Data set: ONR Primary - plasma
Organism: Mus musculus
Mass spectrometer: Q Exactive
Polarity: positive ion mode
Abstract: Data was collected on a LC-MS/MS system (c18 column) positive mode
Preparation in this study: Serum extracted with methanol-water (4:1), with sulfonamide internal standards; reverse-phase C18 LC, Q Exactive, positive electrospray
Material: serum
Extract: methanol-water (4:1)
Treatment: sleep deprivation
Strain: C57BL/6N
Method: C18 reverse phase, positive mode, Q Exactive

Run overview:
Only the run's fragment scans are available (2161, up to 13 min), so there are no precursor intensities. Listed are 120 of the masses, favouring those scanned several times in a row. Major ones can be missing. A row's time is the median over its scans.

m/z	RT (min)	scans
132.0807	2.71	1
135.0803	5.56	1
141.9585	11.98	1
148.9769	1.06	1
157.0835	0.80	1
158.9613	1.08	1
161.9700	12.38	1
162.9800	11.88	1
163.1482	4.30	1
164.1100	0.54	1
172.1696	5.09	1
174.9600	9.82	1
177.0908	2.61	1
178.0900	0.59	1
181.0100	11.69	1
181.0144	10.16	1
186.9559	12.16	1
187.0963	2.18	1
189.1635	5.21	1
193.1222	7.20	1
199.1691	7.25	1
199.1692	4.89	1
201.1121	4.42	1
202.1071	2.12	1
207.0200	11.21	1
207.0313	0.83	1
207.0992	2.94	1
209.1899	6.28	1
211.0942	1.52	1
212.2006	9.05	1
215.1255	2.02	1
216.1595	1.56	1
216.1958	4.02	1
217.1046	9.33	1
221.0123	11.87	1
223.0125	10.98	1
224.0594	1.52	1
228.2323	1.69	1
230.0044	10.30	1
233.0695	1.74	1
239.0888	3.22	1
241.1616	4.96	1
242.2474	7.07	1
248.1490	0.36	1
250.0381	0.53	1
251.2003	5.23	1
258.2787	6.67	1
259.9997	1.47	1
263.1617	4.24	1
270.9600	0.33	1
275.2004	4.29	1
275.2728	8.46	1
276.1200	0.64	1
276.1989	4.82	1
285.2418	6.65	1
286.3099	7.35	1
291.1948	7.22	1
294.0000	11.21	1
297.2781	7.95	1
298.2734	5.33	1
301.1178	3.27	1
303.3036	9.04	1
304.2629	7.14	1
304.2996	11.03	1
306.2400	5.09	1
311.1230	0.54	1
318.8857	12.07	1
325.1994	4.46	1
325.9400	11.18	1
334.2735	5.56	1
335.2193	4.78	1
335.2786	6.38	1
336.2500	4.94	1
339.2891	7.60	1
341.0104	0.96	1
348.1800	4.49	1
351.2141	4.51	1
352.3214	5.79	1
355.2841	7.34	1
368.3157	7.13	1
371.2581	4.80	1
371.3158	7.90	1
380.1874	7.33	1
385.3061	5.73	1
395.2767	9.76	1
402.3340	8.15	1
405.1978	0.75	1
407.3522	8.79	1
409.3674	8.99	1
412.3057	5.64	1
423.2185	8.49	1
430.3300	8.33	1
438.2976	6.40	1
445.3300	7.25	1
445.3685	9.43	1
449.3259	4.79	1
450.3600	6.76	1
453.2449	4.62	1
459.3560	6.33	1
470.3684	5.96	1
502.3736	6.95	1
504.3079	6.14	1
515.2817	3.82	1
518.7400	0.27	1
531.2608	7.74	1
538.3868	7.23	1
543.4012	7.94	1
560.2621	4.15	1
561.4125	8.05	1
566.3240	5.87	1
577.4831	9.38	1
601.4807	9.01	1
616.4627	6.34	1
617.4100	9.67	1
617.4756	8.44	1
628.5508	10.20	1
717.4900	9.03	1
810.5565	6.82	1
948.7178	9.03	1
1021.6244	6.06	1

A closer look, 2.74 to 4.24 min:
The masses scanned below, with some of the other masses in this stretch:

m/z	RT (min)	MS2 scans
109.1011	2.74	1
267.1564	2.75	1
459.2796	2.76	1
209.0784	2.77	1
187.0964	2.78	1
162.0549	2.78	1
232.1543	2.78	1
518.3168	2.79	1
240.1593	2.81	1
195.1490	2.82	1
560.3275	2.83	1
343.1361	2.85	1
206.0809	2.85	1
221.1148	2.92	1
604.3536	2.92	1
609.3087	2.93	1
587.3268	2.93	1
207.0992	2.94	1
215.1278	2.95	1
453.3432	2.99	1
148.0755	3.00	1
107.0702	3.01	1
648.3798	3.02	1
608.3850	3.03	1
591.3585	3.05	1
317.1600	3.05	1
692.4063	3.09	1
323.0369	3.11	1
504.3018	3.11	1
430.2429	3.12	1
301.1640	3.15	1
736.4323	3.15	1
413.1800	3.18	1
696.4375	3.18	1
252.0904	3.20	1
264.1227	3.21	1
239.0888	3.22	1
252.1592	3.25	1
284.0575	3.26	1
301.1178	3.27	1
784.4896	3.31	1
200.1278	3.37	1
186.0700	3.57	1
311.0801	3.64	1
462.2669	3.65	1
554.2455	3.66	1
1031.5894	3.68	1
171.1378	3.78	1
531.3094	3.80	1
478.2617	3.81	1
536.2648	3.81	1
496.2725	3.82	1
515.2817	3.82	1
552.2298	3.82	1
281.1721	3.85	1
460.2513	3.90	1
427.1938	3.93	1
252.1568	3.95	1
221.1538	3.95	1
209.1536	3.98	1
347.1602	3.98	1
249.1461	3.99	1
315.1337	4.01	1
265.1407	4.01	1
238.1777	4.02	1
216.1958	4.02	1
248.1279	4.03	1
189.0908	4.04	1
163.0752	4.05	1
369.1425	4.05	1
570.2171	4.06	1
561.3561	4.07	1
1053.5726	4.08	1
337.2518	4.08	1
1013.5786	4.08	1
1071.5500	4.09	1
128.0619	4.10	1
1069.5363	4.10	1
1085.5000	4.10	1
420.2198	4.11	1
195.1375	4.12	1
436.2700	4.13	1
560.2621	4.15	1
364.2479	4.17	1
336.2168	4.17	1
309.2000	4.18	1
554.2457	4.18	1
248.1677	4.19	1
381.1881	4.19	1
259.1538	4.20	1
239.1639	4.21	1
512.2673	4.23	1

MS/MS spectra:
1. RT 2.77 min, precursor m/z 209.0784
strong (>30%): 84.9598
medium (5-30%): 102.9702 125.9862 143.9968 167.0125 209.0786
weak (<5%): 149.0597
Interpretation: Composition C9H14NaO4+; not identified further. This ion alone may not settle the call. Much of the strong signal is not assigned to this ion.

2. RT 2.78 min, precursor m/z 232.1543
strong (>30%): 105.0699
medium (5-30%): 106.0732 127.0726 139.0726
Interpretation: Best ion formula, uncertain: C11H22NO4+. This ion alone may not settle the call.

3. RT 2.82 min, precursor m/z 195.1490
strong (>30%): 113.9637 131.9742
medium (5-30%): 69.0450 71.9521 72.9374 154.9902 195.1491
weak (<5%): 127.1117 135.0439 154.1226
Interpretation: Best ion formula, uncertain: C11H19N2O+. Much of the strong signal is not assigned to this ion.

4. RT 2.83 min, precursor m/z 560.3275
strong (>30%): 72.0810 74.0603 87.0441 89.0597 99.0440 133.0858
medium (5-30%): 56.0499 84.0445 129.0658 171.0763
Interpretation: Best ion formula, uncertain: C24H50NO13+.

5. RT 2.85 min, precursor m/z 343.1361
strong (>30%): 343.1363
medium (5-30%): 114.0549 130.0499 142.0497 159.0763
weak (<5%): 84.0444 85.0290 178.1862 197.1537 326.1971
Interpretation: Fragments with one fitting formula: 159.0763 C6H11N2O3+, 142.0497 C6H8NO3+, 130.0499 C5H8NO3+, 114.0549 C5H8NO2+, 84.0444 C4H6NO+. Possible markers: 84.0444 (glutamate or glutamine fragment). Formula candidates: C12H19N6O6+, score 0.19. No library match.

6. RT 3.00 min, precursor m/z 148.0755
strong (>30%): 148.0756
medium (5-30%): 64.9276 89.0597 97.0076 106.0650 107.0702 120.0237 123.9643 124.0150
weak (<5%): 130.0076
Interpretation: Mass differences fit C2H2O to 106.0650. Composition C9H10NO+; not identified further.

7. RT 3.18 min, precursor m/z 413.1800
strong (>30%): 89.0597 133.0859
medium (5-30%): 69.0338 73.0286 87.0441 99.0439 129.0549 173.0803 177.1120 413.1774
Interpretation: Fragments with one fitting formula: 133.0859 C6H13O3+, 99.0439 C5H7O2+, 89.0597 C4H9O2+, 87.0441 C4H7O2+, 69.0338 C4H5O+. Possible markers: 133.0859 (polyethylene glycol unit), 89.0597 (polyethylene glycol unit). Formula candidates: C20H29O9+, score 0.87. Top candidate: [M+H]+ of C20H28O9. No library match.

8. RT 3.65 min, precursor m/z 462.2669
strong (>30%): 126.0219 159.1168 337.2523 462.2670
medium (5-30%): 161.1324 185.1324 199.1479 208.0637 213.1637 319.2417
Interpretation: Best ion formula, uncertain: C26H40NO4S+. May be an in-source fragment.

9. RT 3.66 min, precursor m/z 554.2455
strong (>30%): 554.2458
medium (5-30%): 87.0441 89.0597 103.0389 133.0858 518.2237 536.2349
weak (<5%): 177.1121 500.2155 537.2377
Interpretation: Mass differences fit H2O to 536.2349, 2 H2O to 518.2237, 3 H2O to 500.2155. Fragments with one fitting formula: 133.0858 C6H13O3+, 103.0389 C4H7O3+, 89.0597 C4H9O2+, 87.0441 C4H7O2+. Possible markers: 133.0858 (polyethylene glycol unit), 89.0597 (polyethylene glycol unit). Formula candidates: C23H40NO14+, score 0.74. Top candidate: [M+H]+ of C23H39NO14. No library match.

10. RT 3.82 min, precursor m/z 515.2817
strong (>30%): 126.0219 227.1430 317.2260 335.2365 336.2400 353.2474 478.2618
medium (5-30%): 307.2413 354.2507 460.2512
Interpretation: No confident formula. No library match.

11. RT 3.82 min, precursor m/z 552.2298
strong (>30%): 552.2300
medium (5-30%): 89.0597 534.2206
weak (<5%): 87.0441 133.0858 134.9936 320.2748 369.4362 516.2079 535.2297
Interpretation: Mass differences fit H2O to 534.2206, 2 H2O to 516.2079. Fragments with one fitting formula: 133.0858 C6H13O3+, 89.0597 C4H9O2+, 87.0441 C4H7O2+. Possible markers: 133.0858 (polyethylene glycol unit), 89.0597 (polyethylene glycol unit). No confident formula. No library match.

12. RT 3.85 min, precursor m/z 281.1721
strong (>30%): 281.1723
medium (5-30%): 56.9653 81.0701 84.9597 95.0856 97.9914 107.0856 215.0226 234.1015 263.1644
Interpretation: Best ion formula, uncertain: C14H26NaO4+. This ion alone may not settle the call.

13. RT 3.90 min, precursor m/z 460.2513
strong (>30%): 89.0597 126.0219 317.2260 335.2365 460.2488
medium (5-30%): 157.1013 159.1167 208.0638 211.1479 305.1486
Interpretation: Best ion formula, uncertain: C26H38NO4S+.

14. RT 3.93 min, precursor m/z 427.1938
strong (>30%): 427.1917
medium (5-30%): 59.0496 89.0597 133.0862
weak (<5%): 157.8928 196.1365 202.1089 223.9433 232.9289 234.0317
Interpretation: Best ion formula, uncertain: C19H32NaO9+. This spectrum alone may not be enough to confirm it.

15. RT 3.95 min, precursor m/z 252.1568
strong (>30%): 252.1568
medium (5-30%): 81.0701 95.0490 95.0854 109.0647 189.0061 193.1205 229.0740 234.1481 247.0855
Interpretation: C12H23NNaO3+; most likely C12H23NO3 as [M+Na]+. No structure assigned. Likely class: Fatty Acyls. This ion alone may not settle the call.

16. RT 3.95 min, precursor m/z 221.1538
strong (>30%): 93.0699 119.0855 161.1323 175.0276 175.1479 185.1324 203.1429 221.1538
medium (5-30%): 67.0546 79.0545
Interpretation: Composition C14H21O2+; not identified further.

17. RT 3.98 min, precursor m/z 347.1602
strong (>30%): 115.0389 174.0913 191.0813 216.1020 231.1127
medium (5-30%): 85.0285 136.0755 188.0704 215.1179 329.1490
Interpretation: Best ion formula, uncertain: C18H23N2O5+.

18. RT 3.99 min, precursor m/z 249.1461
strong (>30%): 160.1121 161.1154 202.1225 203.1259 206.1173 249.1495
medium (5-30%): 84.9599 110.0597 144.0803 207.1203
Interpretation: No confident formula. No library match.

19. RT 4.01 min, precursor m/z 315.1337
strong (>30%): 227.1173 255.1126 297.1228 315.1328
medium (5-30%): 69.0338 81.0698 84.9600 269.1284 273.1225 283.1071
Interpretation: C17H19N2O4+; most likely C17H18N2O4 as [M+H]+. No structure assigned.

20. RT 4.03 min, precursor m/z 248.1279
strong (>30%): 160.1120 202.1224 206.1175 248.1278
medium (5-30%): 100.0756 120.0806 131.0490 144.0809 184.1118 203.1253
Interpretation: C14H18NO3+; most likely C14H17NO3 as [M+H]+. No structure assigned. Likely class: Carboxylic acids and derivatives.
Possible structures for C14H17NO3 [M+H]+ (probability): 44% 2-(4-oxopent-2-en-2-ylamino)-3-phenylpropanoic acid, CC(=O)C=C(C)NC(Cc1ccccc1)C(=O)O | 56% something else

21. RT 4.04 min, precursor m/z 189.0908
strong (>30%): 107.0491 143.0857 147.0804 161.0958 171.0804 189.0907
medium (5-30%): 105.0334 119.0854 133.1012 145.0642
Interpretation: Composition C12H13O2+; not identified further.

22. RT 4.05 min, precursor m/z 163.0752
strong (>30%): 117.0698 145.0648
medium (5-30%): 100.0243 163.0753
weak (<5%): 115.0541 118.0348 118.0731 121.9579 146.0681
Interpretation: Composition C10H11O2+; not identified further. May be an in-source fragment.

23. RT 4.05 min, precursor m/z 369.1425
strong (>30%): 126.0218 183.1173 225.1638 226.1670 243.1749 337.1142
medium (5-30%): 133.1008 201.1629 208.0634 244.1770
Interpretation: Best ion formula, uncertain: C18H22N2NaO5+. This ion alone may not settle the call.

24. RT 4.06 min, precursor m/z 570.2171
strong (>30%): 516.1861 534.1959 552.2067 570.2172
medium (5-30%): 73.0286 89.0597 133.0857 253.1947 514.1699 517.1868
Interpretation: Precursor ion composition C26H36NO13+; no structure assigned.

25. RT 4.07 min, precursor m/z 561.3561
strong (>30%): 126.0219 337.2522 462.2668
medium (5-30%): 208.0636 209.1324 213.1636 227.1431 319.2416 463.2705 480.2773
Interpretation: C28H53N2O7S+; most likely C28H49NO7S as [M+NH4]+. No structure assigned.

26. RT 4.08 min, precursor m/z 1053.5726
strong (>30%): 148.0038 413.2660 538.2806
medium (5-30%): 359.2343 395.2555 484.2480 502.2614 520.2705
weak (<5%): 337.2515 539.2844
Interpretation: Composition C52H90N2NaO14S2+; not identified further. Likely class: Steroids and steroid derivatives.

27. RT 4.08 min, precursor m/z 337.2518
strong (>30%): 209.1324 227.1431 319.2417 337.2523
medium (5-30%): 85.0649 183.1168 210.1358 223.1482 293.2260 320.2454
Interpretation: Best ion formula, uncertain: C24H33O+.

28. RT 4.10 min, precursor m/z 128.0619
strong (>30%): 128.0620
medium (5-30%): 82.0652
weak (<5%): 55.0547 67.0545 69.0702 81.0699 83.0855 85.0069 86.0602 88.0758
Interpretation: Fragments with one fitting formula: 67.0545 C5H7+. No confident formula. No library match.

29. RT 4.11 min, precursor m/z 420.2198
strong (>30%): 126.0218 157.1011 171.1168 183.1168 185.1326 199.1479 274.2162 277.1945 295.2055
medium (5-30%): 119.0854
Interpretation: Fragments with one fitting formula: 171.1168 C13H15+, 157.1011 C12H13+, 119.0854 C9H11+. Formula candidates: C23H34NO4S+, score 0.88. Top candidate: [M+H]+ of C23H33NO4S. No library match.

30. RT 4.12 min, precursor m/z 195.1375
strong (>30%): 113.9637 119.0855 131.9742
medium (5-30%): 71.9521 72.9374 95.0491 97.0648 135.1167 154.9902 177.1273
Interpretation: Mass differences fit H2O to 177.1273, C2H4O2 to 135.1167. Composition C12H19O2+; not identified further. Much of the strong signal is not assigned to this ion.

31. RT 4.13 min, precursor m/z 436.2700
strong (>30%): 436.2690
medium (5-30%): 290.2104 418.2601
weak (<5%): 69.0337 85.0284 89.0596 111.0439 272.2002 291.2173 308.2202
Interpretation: Composition C24H38NO6+; not identified further.

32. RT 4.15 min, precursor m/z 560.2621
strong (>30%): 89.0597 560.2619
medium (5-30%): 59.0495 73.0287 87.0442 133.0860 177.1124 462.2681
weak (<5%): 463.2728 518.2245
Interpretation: Fragments with one fitting formula: 133.0860 C6H13O3+, 89.0597 C4H9O2+, 87.0442 C4H7O2+, 73.0287 C3H5O2+, 59.0495 C3H7O+. Possible markers: 133.0860 (polyethylene glycol unit), 89.0597 (polyethylene glycol unit). No confident formula. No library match.

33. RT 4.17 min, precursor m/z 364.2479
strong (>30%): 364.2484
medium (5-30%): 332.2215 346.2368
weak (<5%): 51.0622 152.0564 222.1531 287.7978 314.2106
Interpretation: C21H34NO4+; most likely C21H33NO4 as [M+H]+. No structure assigned. Likely class: Prenol lipids.
Possible structures for C21H33NO4 [M+H]+ (probability): 6% CCN1CC2CCC(OC)C34C2CC(C13)C1(O)CC(O)C2CC4C1C2O (in silico) | 5% COC1CC2(O)C3CC4C5(C)CCC(O)C4(C4CC1C(O)C42)C3N(C)C5 (in silico) | 89% something else

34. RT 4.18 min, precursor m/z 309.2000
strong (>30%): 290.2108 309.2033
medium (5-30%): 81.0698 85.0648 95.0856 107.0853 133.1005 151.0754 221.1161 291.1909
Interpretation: Fragments with one fitting formula: 107.0853 C8H11+, 95.0856 C7H11+, 85.0648 C5H9O+, 81.0698 C6H9+. No confident formula. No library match.

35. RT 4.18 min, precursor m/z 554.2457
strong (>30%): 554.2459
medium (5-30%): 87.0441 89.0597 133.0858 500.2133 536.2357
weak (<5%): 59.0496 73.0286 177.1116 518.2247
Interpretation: Mass differences fit H2O to 536.2357, 2 H2O to 518.2247, 3 H2O to 500.2133. Fragments with one fitting formula: 133.0858 C6H13O3+, 89.0597 C4H9O2+, 87.0441 C4H7O2+, 73.0286 C3H5O2+, 59.0496 C3H7O+. Possible markers: 133.0858 (polyethylene glycol unit), 89.0597 (polyethylene glycol unit). Formula candidates: C23H40NO14+, score 0.67. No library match.

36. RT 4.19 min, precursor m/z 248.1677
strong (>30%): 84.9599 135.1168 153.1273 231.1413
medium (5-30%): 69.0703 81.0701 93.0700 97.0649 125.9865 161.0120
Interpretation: Composition C12H26NO2S+; not identified further.

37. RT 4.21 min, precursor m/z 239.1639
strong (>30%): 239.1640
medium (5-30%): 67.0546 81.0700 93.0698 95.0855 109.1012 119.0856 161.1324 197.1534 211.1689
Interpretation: Composition C14H23O3+; not identified further.

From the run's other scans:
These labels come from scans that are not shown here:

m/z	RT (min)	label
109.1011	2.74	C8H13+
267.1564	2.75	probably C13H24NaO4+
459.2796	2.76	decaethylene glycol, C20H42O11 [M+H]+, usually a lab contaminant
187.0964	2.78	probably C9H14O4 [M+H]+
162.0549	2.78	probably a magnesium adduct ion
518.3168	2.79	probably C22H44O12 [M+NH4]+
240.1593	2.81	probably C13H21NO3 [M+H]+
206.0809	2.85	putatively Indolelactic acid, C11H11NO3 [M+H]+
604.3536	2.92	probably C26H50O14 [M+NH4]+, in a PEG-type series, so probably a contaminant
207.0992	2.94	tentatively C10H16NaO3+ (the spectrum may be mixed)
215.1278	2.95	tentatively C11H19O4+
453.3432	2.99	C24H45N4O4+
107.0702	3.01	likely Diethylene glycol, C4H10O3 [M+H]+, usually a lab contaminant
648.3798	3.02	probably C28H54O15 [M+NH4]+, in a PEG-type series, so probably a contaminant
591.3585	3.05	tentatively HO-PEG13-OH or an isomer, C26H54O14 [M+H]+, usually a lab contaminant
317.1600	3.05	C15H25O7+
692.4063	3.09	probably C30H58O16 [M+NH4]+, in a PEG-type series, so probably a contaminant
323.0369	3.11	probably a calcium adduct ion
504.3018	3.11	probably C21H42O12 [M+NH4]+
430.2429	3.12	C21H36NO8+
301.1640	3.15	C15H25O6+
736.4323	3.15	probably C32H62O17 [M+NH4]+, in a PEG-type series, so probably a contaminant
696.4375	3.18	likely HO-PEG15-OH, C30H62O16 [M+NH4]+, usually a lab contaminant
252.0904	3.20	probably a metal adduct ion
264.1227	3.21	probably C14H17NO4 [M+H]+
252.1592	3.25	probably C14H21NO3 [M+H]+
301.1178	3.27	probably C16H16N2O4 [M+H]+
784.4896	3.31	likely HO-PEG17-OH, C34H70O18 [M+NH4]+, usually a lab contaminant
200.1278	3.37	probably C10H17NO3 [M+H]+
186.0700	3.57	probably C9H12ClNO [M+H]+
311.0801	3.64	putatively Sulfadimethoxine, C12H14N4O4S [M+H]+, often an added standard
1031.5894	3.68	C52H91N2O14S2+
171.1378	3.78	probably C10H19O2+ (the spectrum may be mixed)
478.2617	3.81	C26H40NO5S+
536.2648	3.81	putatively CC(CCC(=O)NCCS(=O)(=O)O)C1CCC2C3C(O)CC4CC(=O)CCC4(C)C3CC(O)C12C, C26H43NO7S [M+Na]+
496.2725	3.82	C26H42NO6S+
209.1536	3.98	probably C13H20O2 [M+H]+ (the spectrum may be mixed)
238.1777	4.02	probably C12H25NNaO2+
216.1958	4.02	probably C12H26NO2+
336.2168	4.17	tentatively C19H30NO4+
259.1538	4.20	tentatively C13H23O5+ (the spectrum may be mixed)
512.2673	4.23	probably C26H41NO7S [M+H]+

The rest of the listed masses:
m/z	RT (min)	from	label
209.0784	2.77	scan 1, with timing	probably [M+Na]+ of the molecule that gives 187.0964 (C9H14O4)
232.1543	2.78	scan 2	tentatively C11H22NO4+
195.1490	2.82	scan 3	tentatively C11H19N2O+ (the spectrum may be mixed)
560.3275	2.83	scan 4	tentatively C24H50NO13+, in a PEG-type series, so probably a contaminant
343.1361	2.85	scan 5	unknown
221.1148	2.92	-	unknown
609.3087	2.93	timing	probably [M+Na]+ of the molecule that gives 604.3536 (C26H50O14), in a PEG-type series, so probably a contaminant
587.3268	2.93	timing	probably [M+H]+ of the molecule that gives 604.3536 (C26H50O14), in a PEG-type series, so probably a contaminant
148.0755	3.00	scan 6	probably C9H10NO+
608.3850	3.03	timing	probably [M+NH4]+ of the molecule that gives 591.3585 (tentatively HO-PEG13-OH or an isomer), usually a lab contaminant
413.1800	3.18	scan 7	unknown
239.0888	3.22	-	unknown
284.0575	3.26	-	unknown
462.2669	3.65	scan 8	tentatively C26H40NO4S+
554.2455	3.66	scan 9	unknown
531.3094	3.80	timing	probably [M+NH4]+ of the molecule that gives 536.2648 (C26H43NO7S)
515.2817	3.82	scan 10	unknown
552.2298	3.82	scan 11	unknown
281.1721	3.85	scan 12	tentatively C14H26NaO4+
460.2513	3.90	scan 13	tentatively C26H38NO4S+
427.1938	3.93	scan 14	tentatively C19H32NaO9+
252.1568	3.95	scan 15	probably C12H23NO3 [M+Na]+
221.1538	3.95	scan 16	C14H21O2+
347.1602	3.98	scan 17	tentatively C18H23N2O5+
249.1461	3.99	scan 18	unknown
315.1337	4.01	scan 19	probably C17H18N2O4 [M+H]+
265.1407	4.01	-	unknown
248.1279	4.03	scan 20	probably C14H17NO3 [M+H]+
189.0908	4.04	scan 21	C12H13O2+
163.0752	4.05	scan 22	C10H11O2+
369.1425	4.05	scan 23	tentatively C18H22N2NaO5+
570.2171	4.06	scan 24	C26H36NO13+
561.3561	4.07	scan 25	probably C28H49NO7S [M+NH4]+
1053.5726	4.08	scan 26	C52H90N2NaO14S2+
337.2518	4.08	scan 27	tentatively C24H33O+
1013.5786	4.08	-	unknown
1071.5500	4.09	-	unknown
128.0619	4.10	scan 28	unknown
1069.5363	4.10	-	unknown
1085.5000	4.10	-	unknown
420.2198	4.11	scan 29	unknown
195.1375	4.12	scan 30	probably C12H19O2+ (the spectrum may be mixed)
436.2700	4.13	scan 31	C24H38NO6+
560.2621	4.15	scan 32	unknown
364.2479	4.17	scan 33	probably C21H33NO4 [M+H]+
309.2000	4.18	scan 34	unknown
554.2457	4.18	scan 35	unknown
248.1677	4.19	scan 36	C12H26NO2S+
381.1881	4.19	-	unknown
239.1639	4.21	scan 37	C14H23O3+

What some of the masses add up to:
- At 2.78 min, 2 masses probably come from one molecule, C9H14O4: 187.0964 [M+H]+ and 209.0784 [M+Na]+.
- At 2.92 min, 3 masses probably come from one molecule, C26H50O14, in a PEG-type series, so probably a contaminant: 604.3536 [M+NH4]+, 587.3268 [M+H]+ and 609.3087 [M+Na]+.
- At 3.05 min, 2 masses probably come from one molecule, tentatively HO-PEG13-OH or an isomer (C26H54O14), usually a lab contaminant: 591.3585 [M+H]+ and 608.3850 [M+NH4]+.
- At 3.81 min, 2 masses probably come from one molecule, putatively CC(CCC(=O)NCCS(=O)(=O)O)C1CCC2C3C(O)CC4CC(=O)CCC4(C)C3CC(O)C12C (C26H43NO7S): 536.2648 [M+Na]+ and 531.3094 [M+NH4]+.